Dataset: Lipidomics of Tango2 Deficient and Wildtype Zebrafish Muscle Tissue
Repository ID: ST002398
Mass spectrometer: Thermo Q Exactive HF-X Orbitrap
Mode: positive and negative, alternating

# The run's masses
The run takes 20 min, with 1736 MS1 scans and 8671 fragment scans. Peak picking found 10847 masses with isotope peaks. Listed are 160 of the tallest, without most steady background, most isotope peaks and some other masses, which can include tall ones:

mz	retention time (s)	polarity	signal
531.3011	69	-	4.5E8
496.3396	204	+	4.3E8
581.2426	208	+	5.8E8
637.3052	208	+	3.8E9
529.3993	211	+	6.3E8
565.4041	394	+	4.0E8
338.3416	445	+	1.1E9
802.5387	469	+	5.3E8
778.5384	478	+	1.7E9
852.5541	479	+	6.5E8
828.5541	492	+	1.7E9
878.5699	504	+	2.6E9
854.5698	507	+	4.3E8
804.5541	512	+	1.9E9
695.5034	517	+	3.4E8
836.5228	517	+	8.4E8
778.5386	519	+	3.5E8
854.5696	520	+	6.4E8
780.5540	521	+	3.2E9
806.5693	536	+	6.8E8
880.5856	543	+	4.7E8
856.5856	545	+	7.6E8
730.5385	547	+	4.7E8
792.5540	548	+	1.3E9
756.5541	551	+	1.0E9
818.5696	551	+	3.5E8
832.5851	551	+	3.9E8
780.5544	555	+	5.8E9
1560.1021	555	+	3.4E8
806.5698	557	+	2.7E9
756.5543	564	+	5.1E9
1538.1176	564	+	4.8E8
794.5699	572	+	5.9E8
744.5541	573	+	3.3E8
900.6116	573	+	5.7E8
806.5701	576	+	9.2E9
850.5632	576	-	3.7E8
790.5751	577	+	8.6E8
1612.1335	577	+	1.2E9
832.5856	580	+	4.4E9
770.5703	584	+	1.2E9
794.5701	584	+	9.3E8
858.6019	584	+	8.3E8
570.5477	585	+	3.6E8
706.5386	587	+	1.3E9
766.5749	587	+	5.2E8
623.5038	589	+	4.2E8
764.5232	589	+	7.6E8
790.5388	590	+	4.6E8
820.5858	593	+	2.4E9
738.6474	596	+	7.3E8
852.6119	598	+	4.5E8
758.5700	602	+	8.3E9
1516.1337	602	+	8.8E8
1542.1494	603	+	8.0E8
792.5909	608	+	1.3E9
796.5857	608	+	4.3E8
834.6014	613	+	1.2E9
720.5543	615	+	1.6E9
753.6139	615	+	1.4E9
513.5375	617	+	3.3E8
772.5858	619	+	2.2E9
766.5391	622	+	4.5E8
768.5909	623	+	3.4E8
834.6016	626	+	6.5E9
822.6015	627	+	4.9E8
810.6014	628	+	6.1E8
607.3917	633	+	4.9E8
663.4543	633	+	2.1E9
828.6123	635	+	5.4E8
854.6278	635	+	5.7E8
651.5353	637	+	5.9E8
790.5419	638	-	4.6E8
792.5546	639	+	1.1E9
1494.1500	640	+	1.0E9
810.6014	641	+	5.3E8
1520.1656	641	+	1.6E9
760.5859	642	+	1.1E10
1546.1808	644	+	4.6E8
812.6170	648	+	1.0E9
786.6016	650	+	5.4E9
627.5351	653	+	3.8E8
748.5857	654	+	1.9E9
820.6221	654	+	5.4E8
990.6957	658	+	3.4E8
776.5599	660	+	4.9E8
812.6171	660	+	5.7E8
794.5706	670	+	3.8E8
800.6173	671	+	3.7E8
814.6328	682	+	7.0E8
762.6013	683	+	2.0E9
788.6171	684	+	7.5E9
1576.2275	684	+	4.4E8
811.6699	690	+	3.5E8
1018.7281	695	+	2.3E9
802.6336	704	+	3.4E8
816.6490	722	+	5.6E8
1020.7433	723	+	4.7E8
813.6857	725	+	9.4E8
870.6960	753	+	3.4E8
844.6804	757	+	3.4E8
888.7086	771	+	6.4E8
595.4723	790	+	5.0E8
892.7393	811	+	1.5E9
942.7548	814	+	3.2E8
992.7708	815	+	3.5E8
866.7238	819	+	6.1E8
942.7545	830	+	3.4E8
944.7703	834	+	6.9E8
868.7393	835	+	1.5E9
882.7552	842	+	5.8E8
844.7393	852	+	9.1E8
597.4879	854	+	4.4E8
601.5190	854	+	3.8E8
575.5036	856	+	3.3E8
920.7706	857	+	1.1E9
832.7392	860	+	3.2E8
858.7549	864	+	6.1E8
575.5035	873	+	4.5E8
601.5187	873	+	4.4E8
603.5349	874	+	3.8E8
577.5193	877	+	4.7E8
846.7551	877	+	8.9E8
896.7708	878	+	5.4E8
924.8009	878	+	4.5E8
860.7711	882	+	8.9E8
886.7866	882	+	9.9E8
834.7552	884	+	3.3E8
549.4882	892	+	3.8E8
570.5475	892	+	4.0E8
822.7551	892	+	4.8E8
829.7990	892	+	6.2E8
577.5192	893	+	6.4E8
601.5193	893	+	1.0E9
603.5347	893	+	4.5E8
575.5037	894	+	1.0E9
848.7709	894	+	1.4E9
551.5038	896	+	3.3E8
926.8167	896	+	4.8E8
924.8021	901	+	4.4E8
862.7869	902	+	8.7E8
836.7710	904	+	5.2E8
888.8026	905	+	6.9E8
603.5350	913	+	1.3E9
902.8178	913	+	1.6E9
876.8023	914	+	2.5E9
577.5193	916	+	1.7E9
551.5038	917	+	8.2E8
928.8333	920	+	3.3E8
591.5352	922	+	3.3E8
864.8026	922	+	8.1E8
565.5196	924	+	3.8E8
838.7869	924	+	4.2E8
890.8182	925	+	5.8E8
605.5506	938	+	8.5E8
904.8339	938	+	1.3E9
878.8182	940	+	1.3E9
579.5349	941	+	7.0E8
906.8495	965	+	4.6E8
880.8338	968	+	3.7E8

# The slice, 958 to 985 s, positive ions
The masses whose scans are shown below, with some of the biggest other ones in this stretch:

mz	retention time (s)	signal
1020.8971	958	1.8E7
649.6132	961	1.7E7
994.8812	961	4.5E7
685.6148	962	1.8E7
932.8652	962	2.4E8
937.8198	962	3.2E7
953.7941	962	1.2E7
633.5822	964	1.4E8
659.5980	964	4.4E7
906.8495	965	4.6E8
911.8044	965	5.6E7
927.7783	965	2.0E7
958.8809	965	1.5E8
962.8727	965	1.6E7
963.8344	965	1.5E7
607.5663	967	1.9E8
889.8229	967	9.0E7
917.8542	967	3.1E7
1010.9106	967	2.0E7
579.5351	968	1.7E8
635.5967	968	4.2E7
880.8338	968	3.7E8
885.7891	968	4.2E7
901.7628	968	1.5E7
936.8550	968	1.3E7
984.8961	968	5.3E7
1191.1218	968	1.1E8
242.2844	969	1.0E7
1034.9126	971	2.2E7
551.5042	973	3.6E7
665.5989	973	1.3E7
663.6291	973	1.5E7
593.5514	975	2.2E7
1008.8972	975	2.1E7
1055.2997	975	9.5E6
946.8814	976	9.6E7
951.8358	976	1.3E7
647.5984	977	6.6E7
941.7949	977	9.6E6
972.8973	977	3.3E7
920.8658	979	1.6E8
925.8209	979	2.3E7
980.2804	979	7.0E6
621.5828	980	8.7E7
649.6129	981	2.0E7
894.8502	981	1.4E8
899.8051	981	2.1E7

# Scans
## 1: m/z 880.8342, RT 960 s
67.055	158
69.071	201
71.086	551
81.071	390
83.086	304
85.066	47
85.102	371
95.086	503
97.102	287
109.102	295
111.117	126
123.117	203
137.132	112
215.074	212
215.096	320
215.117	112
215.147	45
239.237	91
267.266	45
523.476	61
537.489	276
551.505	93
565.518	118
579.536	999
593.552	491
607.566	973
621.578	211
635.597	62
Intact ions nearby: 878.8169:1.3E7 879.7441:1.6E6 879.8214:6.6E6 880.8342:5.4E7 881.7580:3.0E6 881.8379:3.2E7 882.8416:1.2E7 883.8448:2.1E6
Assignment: Composition C55H110NO6+; not identified further. Class: Glycerolipids.
Peak assignments: 67.055 C5H7+ | 69.071 C5H9+ | 71.086 C5H11+ | 81.071 C6H9+ | 83.086 C6H11+ | 85.066 C5H9O+ | 85.102 C6H13+ | 95.086 C7H11+ | 97.102 C7H13+ | 109.102 C8H13+ | 111.117 C8H15+ | 123.117 C9H15+ | 137.132 C10H17+ | 239.237 C16H31O+ | 523.476 C33H63O4+ | 537.489 C34H65O4+ | 551.505 C35H67O4+ | 579.536 C37H71O4+ | 593.552 C38H73O4+ | 607.566 C39H75O4+ | 635.597 C41H79O4+

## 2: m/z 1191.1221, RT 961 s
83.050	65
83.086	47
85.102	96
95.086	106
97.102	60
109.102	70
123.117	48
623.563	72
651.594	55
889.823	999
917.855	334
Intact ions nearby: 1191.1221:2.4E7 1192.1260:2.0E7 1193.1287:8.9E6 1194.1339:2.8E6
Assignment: Best ion formula, uncertain: C75H148NO8+.
Peak assignments: 83.050 C5H7O+ | 83.086 C6H11+ | 85.102 C6H13+ | 95.086 C7H11+ | 97.102 C7H13+ | 109.102 C8H13+ | 123.117 C9H15+ | 889.823 C57H109O6+ | 917.855 C59H113O6+
Structure candidates for C75H144O8 [M+NH4]+, most likely first: CCCCCCCCCCCCCCCCCC(=O)OCC(COC(=O)CCCCCCCCCCCCCCC)(COC(=O)CCCCCCCCCCCCCCCCC)COC(=O)CCCCCCCCCCCCCCCCC 24% | CCCCCCCCCCCCCCCCCC(=O)OCC(COC(=O)CCCCCCCCCCCCCCCC)OC(=O)CCCCCCCCCC(CCCCCCC)C(CCCCCCCCC)CCCCCCCC(=O)OC 10% | something else 66%

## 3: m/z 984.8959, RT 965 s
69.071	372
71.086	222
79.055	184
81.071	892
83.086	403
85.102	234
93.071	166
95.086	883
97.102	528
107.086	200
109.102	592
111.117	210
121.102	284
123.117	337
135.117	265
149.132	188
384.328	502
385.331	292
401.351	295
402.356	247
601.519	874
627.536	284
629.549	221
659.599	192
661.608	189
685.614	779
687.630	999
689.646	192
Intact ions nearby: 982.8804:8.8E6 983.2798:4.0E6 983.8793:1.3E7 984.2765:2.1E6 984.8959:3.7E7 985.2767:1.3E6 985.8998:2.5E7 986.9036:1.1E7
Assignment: Composition C63H118NO6+; not identified further.
Peak assignments: 69.071 C5H9+ | 71.086 C5H11+ | 79.055 C6H7+ | 81.071 C6H9+ | 83.086 C6H11+ | 85.102 C6H13+ | 93.071 C7H9+ | 95.086 C7H11+ | 97.102 C7H13+ | 107.086 C8H11+ | 109.102 C8H13+ | 111.117 C8H15+ | 121.102 C9H13+ | 123.117 C9H15+ | 135.117 C10H15+ | 149.132 C11H17+ | 384.328 C26H42NO+ | 601.519 C39H69O4+ | 627.536 C41H71O4+ | 659.599 C43H79O4+ | 685.614 C45H81O4+ | 687.630 C45H83O4+ | 689.646 C45H85O4+

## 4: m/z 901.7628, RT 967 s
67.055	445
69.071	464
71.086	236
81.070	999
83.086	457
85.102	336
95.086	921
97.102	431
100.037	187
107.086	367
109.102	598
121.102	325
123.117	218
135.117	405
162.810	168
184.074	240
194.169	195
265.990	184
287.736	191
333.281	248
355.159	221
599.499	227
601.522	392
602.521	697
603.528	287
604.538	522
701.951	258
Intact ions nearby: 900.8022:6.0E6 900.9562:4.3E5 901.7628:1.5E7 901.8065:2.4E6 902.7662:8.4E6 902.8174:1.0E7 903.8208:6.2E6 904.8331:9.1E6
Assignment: Appears at about the same time as scan 1, and together they fit one molecule, C55H106O6, as [M+NH4]+ there and [M+K]+ here. The ion is then C55H106KO6+.
Peak assignments: 67.055 C5H7+ | 69.071 C5H9+ | 71.086 C5H11+ | 81.070 C6H9+ | 83.086 C6H11+ | 85.102 C6H13+ | 95.086 C7H11+ | 97.102 C7H13+ | 107.086 C8H11+ | 109.102 C8H13+ | 121.102 C9H13+ | 123.117 C9H15+ | 135.117 C10H15+ | 333.281 C22H37O2+

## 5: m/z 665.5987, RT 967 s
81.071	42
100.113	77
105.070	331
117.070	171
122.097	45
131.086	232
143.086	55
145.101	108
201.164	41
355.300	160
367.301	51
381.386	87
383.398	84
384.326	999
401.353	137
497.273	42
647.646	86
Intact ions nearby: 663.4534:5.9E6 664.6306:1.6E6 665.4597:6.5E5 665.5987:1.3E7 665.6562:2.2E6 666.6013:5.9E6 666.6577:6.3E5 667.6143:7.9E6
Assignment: Best ion formula, uncertain: C44H77N2O2+.
Peak assignments: 81.071 C6H9+ | 100.113 C6H14N+ | 105.070 C8H9+ | 117.070 C9H9+ | 122.097 C8H12N+ | 131.086 C10H11+ | 143.086 C11H11+ | 145.101 C11H13+ | 201.164 C15H21+ | 355.300 C25H39O+ | 367.301 C26H39O+ | 381.386 C24H49N2O+ | 384.326 C26H42NO+ | 401.353 C26H45N2O+
Structure candidates for C44H76N2O2 [M+H]+, most likely first: CCCCCCCCC=CCCCCCCCC(=O)NCc1cccc(CNC(=O)CCCCCCCC=CCCCCCCCC)c1 8% | CCCCCCCCC=CCCCCCCCC(=O)NCc1ccc(CNC(=O)CCCCCCCC=CCCCCCCCC)cc1 5% | something else 87%

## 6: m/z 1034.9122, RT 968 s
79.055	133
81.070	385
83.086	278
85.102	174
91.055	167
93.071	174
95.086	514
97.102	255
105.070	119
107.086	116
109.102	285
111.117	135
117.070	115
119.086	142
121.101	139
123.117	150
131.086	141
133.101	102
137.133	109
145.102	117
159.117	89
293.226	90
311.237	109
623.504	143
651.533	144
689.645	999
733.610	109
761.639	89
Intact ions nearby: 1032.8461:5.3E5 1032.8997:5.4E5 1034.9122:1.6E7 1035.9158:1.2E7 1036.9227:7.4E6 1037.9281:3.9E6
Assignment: Ion C67H120NO6+, likely [M+NH4]+ of C67H116O6; structure open.
Peak assignments: 79.055 C6H7+ | 81.070 C6H9+ | 83.086 C6H11+ | 85.102 C6H13+ | 91.055 C7H7+ | 93.071 C7H9+ | 95.086 C7H11+ | 97.102 C7H13+ | 105.070 C8H9+ | 107.086 C8H11+ | 109.102 C8H13+ | 111.117 C8H15+ | 117.070 C9H9+ | 119.086 C9H11+ | 121.101 C9H13+ | 123.117 C9H15+ | 131.086 C10H11+ | 133.101 C10H13+ | 137.133 C10H17+ | 145.102 C11H13+ | 159.117 C12H15+ | 311.237 C22H31O+ | 623.504 C41H67O4+ | 689.645 C45H85O4+

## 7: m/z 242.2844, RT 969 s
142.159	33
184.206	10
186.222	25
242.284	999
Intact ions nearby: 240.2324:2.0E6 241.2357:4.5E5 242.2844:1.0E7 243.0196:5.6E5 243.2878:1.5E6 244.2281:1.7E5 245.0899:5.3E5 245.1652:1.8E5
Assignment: [M]+ of C16H36N; probably Tetrabutylammonium, CCCC[N+](CCCC)(CCCC)CCCC or a near isomer.
Peak assignments: 142.159 C9H20N+ (C7H16 lost) | 184.206 C12H26N+ (C4H10 lost) | 186.222 C12H28N+ (C4H8 lost) | 242.284 C16H36N+ (precursor)
Structure candidates for C16H36N [M]+, most likely first: Tetrabutylammonium, CCCC[N+](CCCC)(CCCC)CCCC 48% | something else 52%

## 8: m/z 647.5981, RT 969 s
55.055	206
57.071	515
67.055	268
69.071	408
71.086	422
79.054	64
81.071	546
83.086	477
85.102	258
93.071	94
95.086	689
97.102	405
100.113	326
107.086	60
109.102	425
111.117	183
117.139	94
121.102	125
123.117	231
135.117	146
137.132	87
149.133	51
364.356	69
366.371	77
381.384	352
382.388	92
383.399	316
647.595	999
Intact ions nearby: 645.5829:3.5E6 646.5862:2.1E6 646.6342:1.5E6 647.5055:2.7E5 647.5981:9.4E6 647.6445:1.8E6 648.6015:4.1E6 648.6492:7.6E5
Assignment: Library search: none. No formula scored well. By mass alone: 149.133 C11H17+, 137.132 C10H17+, 135.117 C10H15+, 123.117 C9H15+, 121.102 C9H13+, 117.139 C6H17N2+, 111.117 C8H15+, 109.102 C8H13+, 107.086 C8H11+, 100.113 C6H14N+, 97.102 C7H13+, 95.086 C7H11+, 93.071 C7H9+, 85.102 C6H13+, 83.086 C6H11+, 81.071 C6H9+, 79.054 C6H7+, 71.086 C5H11+, 69.071 C5H9+, 67.055 C5H7+, 57.071 C4H9+, 55.055 C4H7+.

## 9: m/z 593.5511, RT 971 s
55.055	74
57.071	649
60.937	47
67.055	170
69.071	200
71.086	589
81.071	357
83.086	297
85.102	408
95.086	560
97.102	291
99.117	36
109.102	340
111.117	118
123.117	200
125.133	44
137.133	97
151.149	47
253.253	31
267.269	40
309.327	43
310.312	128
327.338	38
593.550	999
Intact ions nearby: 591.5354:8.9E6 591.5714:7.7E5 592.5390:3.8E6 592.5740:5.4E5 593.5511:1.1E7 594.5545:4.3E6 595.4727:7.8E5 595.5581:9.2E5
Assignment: Best ion formula, uncertain: C38H73O4+.
Peak assignments: 55.055 C4H7+ | 57.071 C4H9+ | 67.055 C5H7+ | 69.071 C5H9+ | 71.086 C5H11+ | 81.071 C6H9+ | 83.086 C6H11+ | 85.102 C6H13+ | 95.086 C7H11+ | 97.102 C7H13+ | 99.117 C7H15+ | 109.102 C8H13+ | 111.117 C8H15+ | 123.117 C9H15+ | 125.133 C9H17+ | 137.133 C10H17+ | 151.149 C11H19+ | 253.253 C17H33O+ | 267.269 C18H35O+ | 593.550 C38H73O4+ (precursor)

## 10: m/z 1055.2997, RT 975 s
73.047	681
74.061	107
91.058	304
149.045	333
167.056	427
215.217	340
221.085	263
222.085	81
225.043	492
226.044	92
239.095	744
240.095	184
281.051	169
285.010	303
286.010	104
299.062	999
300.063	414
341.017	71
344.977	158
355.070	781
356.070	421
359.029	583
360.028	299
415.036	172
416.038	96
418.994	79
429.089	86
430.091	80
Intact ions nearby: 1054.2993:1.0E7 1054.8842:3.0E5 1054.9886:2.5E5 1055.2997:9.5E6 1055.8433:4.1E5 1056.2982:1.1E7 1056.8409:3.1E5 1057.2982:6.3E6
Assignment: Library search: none. No formula scored well. By mass alone: 149.045 C5H9O5+, 74.061 C3H8NO+.

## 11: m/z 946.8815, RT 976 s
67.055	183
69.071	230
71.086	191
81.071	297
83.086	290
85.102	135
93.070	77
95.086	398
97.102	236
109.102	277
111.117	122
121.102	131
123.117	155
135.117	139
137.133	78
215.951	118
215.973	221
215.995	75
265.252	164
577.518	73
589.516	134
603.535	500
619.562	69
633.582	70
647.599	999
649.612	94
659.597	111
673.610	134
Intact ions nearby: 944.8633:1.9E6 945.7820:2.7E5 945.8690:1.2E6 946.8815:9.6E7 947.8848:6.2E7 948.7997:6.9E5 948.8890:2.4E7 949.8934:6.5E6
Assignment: Lipid: TG 57:2 (C60H112O6, [M+NH4]+). Only the total of carbons and double bonds is known.
Peak assignments: 67.055 C5H7+ | 69.071 C5H9+ | 71.086 C5H11+ | 81.071 C6H9+ | 83.086 C6H11+ | 85.102 C6H13+ | 93.070 C7H9+ | 95.086 C7H11+ | 97.102 C7H13+ | 109.102 C8H13+ | 111.117 C8H15+ | 121.102 C9H13+ | 123.117 C9H15+ | 135.117 C10H15+ | 137.133 C10H17+ | 603.535 C39H71O4+ | 633.582 C41H77O4+ | 647.599 C42H79O4+ | 659.597 C43H79O4+

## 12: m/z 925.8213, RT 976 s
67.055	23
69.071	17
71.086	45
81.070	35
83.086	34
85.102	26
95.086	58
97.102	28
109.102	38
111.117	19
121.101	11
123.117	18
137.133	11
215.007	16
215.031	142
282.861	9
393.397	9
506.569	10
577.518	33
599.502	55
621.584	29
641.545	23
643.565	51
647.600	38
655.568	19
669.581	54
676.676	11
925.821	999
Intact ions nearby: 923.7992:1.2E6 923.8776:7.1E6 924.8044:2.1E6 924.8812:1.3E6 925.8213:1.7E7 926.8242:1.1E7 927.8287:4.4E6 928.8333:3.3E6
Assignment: Best ion formula, uncertain: C58H110NaO6+.
Peak assignments: 67.055 C5H7+ | 69.071 C5H9+ | 71.086 C5H11+ | 81.070 C6H9+ | 83.086 C6H11+ | 85.102 C6H13+ | 95.086 C7H11+ | 97.102 C7H13+ | 109.102 C8H13+ | 111.117 C8H15+ | 121.101 C9H13+ | 123.117 C9H15+ | 137.133 C10H17+ | 577.518 C35H70NaO4+ | 599.502 C37H68NaO4+ | 643.565 C40H76NaO4+ | 647.600 C42H79O4+ | 655.568 C41H76NaO4+ | 669.581 C42H78NaO4+ | 925.821 C58H110NaO6+ (precursor)

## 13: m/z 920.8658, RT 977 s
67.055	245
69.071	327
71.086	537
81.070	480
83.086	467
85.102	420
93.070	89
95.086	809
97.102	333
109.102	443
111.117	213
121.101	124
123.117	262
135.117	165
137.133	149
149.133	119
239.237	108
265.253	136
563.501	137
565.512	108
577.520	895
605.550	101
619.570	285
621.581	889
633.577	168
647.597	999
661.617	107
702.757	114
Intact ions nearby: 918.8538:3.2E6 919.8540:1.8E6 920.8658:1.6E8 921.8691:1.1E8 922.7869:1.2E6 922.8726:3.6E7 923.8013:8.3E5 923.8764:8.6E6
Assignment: Appears at about the same time as scan 12, and the two masses fit one molecule, C58H110O6, as [M+Na]+ there and [M+NH4]+ here. Level 3: TG 55:1 | C58H110O6 | [M+NH4]+.
Peak assignments: 67.055 C5H7+ | 69.071 C5H9+ | 71.086 C5H11+ | 81.070 C6H9+ | 83.086 C6H11+ | 85.102 C6H13+ | 93.070 C7H9+ | 95.086 C7H11+ | 97.102 C7H13+ | 109.102 C8H13+ | 111.117 C8H15+ | 121.101 C9H13+ | 123.117 C9H15+ | 135.117 C10H15+ | 137.133 C10H17+ | 149.133 C11H17+ | 265.253 C18H33O+ | 577.520 C37H69O4+ | 619.570 C40H75O4+ | 647.597 C42H79O4+ | 661.617 C43H81O4+

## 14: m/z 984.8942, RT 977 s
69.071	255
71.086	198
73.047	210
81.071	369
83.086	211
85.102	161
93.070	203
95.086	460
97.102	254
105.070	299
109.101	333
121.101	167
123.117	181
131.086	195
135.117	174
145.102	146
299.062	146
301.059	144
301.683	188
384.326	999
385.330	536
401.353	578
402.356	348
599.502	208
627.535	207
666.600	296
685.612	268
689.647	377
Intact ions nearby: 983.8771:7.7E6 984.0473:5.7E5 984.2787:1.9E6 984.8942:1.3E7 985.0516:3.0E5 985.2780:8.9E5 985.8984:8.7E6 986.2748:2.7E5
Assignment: Best ion formula, uncertain: C63H118NO6+.
Peak assignments: 69.071 C5H9+ | 71.086 C5H11+ | 81.071 C6H9+ | 83.086 C6H11+ | 85.102 C6H13+ | 93.070 C7H9+ | 95.086 C7H11+ | 97.102 C7H13+ | 105.070 C8H9+ | 109.101 C8H13+ | 121.101 C9H13+ | 123.117 C9H15+ | 131.086 C10H11+ | 135.117 C10H15+ | 145.102 C11H13+ | 384.326 C26H42NO+ | 627.535 C41H71O4+ | 666.600 C45H78O3+• | 689.647 C45H85O4+

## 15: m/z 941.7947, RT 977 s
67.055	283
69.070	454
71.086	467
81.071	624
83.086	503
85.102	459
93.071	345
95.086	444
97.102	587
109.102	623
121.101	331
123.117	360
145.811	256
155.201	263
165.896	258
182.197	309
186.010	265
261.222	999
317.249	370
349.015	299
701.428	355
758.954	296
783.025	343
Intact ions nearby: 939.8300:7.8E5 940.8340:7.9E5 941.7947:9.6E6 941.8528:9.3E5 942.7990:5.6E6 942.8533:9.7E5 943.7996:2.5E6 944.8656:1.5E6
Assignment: Appears at about the same time as scan 13, and together they fit one molecule, C58H110O6, as [M+NH4]+ there and [M+K]+ here. The ion is then C58H110KO6+.
Peak assignments: 67.055 C5H7+ | 69.070 C5H9+ | 71.086 C5H11+ | 81.071 C6H9+ | 83.086 C6H11+ | 85.102 C6H13+ | 93.071 C7H9+ | 95.086 C7H11+ | 97.102 C7H13+ | 109.102 C8H13+ | 121.101 C9H13+ | 123.117 C9H15+ | 261.222 C18H29O+ | 317.249 C21H33O2+

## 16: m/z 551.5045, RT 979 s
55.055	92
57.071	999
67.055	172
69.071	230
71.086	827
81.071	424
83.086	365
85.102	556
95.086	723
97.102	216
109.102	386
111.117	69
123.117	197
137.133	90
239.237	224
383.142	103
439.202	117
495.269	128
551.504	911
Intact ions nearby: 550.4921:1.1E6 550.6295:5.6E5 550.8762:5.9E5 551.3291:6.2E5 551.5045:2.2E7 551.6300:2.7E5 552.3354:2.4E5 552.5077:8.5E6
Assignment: Best ion formula, uncertain: C35H67O4+.
Peak assignments: 55.055 C4H7+ | 57.071 C4H9+ | 67.055 C5H7+ | 69.071 C5H9+ | 71.086 C5H11+ | 81.071 C6H9+ | 83.086 C6H11+ | 85.102 C6H13+ | 95.086 C7H11+ | 97.102 C7H13+ | 109.102 C8H13+ | 111.117 C8H15+ | 123.117 C9H15+ | 137.133 C10H17+ | 239.237 C16H31O+ | 551.504 C35H67O4+ (precursor)

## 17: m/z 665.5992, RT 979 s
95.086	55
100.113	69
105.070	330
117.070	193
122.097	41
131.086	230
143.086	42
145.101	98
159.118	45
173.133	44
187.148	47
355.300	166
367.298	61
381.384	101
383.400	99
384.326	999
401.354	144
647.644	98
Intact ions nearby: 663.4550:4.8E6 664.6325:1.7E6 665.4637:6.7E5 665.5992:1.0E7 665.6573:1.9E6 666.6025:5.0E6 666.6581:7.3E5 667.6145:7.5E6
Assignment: Best ion formula, uncertain: C44H77N2O2+.
Peak assignments: 95.086 C7H11+ | 100.113 C6H14N+ | 105.070 C8H9+ | 117.070 C9H9+ | 122.097 C8H12N+ | 131.086 C10H11+ | 143.086 C11H11+ | 145.101 C11H13+ | 159.118 C12H15+ | 173.133 C13H17+ | 187.148 C14H19+ | 355.300 C25H39O+ | 381.384 C24H49N2O+ | 383.400 C24H51N2O+ | 384.326 C26H42NO+ | 401.354 C26H45N2O+
Structure candidates for C44H76N2O2 [M+H]+, most likely first: CCCCCCCCC=CCCCCCCCC(=O)NCc1cccc(CNC(=O)CCCCCCCC=CCCCCCCCC)c1 8% | CCCCCCCCC=CCCCCCCCC(=O)NCc1ccc(CNC(=O)CCCCCCCC=CCCCCCCCC)cc1 5% | something else 87%

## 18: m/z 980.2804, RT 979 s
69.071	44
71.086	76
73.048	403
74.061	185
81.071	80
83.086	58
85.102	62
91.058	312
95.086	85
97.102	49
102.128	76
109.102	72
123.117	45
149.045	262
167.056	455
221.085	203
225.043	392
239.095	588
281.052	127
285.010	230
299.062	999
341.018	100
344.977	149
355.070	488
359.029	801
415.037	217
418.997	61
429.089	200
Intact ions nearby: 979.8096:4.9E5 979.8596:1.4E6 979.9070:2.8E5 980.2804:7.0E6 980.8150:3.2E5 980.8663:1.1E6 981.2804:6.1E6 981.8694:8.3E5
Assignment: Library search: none. No formula scored well. By mass alone: 109.102 C8H13+, 102.128 C6H16N+, 95.086 C7H11+, 85.102 C6H13+, 83.086 C6H11+, 81.071 C6H9+, 74.061 C3H8NO+, 71.086 C5H11+.

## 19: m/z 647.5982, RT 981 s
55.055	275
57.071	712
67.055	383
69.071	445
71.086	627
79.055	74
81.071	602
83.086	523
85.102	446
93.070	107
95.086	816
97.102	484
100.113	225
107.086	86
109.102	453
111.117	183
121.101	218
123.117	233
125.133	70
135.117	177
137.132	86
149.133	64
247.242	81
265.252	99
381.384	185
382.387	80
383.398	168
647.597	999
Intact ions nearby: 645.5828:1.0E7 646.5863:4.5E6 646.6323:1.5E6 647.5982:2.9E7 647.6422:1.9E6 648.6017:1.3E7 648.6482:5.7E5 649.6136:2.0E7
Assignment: Appears at about the same time as scan 11, which has this ion among its fragments, so it may be a piece formed before the scan. Without that clue: Best ion formula, uncertain: C42H79O4+.
Peak assignments: 55.055 C4H7+ | 57.071 C4H9+ | 67.055 C5H7+ | 69.071 C5H9+ | 71.086 C5H11+ | 79.055 C6H7+ | 81.071 C6H9+ | 83.086 C6H11+ | 85.102 C6H13+ | 93.070 C7H9+ | 95.086 C7H11+ | 97.102 C7H13+ | 107.086 C8H11+ | 109.102 C8H13+ | 111.117 C8H15+ | 121.101 C9H13+ | 123.117 C9H15+ | 125.133 C9H17+ | 135.117 C10H15+ | 137.132 C10H17+ | 149.133 C11H17+ | 247.242 C18H31+ | 647.597 C42H79O4+ (precursor)

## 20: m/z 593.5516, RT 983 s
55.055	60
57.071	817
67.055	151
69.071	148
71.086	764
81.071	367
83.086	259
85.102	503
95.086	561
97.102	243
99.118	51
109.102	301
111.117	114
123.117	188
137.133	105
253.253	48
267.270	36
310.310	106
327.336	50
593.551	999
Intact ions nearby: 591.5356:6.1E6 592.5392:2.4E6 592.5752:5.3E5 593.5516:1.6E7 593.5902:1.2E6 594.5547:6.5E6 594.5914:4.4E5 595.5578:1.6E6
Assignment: Best ion formula, uncertain: C38H73O4+. Class: Glycerolipids.
Peak assignments: 55.055 C4H7+ | 57.071 C4H9+ | 67.055 C5H7+ | 69.071 C5H9+ | 71.086 C5H11+ | 81.071 C6H9+ | 83.086 C6H11+ | 85.102 C6H13+ | 95.086 C7H11+ | 97.102 C7H13+ | 99.118 C7H15+ | 109.102 C8H13+ | 111.117 C8H15+ | 123.117 C9H15+ | 137.133 C10H17+ | 253.253 C17H33O+ | 267.270 C18H35O+ | 593.551 C38H73O4+ (precursor)

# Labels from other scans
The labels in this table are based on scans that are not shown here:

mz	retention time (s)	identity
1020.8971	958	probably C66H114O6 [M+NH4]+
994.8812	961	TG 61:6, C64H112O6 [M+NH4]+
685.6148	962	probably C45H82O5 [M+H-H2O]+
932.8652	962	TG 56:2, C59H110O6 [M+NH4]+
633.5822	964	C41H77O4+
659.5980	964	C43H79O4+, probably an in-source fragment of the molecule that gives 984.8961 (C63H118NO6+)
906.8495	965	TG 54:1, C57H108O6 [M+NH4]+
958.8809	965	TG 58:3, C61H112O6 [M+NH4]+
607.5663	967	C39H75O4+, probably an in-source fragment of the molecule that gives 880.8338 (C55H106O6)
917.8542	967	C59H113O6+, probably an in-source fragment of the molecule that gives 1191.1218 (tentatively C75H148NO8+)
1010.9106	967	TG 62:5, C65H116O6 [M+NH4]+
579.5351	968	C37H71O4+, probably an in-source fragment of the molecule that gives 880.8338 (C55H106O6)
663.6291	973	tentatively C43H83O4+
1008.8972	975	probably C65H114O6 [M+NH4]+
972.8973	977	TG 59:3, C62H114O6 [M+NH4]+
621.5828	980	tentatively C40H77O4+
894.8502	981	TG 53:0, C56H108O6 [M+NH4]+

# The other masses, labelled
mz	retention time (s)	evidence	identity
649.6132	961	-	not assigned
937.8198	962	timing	probably [M+Na]+ of the molecule that gives 932.8652 (TG 56:2)
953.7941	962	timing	probably [M+K]+ of the molecule that gives 932.8652 (TG 56:2)
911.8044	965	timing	probably [M+Na]+ of the molecule that gives 906.8495 (TG 54:1)
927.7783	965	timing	probably [M+K]+ of the molecule that gives 906.8495 (TG 54:1)
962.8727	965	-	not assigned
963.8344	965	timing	probably [M+Na]+ of the molecule that gives 958.8809 (TG 58:3)
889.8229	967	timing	probably [M+H]+ of the molecule that gives 906.8495 (TG 54:1)
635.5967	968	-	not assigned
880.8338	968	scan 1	C55H110NO6+, which with 885.7891, 901.7628, 579.5351 and 607.5663 fits [M+NH4]+ of C55H106O6
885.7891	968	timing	probably [M+Na]+ of the molecule that gives 880.8338 (C55H106O6)
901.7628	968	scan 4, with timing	probably [M+K]+ of the molecule that gives 880.8338 (C55H106O6)
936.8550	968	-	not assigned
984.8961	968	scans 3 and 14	C63H118NO6+
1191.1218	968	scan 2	tentatively C75H148NO8+
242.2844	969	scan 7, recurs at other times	likely Tetrabutylammonium or an isomer, C16H36N [M]+, usually a lab contaminant (perhaps background, or a peak's tail)
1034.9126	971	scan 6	probably C67H116O6 [M+NH4]+
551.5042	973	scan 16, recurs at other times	tentatively C35H67O4+ (perhaps background, or a peak's tail)
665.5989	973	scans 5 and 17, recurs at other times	tentatively C44H77N2O2+ (perhaps background, or a peak's tail)
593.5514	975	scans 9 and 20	tentatively C38H73O4+
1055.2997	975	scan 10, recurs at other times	not assigned (perhaps background, or a peak's tail)
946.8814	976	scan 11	TG 57:2, C60H112O6 [M+NH4]+
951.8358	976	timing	probably [M+Na]+ of the molecule that gives 946.8814 (TG 57:2)
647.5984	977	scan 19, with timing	C42H79O4+, probably an in-source fragment of the molecule that gives 920.8658 (TG 55:1)
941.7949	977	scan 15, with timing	probably [M+K]+ of the molecule that gives 920.8658 (TG 55:1)
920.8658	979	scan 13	TG 55:1, C58H110O6 [M+NH4]+
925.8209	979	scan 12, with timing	probably [M+Na]+ of the molecule that gives 920.8658 (TG 55:1)
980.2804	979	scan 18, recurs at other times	not assigned (perhaps background, or a peak's tail)
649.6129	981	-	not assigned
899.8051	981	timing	probably [M+Na]+ of the molecule that gives 894.8502 (TG 53:0)

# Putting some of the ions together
- At 962 s, 3 masses probably come from one molecule, TG 56:2 (C59H110O6): 932.8652 [M+NH4]+, 937.8198 [M+Na]+ and 953.7941 [M+K]+.
- At 965 s, 4 masses probably come from one molecule, TG 54:1 (C57H108O6): 906.8495 [M+NH4]+, 889.8229 [M+H]+, 911.8044 [M+Na]+ and 927.7783 [M+K]+.
- At 965 s, 2 masses probably come from one molecule, TG 58:3 (C61H112O6): 958.8809 [M+NH4]+ and 963.8344 [M+Na]+.
- At 968 s, 5 masses probably come from one molecule, C55H106O6: 880.8338 [M+NH4]+, 885.7891 [M+Na]+, 901.7628 [M+K]+, 579.5351 fragment and 607.5663 fragment.
- At 976 s, 2 masses probably come from one molecule, TG 57:2 (C60H112O6): 946.8814 [M+NH4]+ and 951.8358 [M+Na]+.
- At 979 s, 4 masses probably come from one molecule, TG 55:1 (C58H110O6): 920.8658 [M+NH4]+, 925.8209 [M+Na]+, 941.7949 [M+K]+ and 647.5984 fragment.
- At 981 s, 2 masses probably come from one molecule, TG 53:0 (C56H108O6): 894.8502 [M+NH4]+ and 899.8051 [M+Na]+.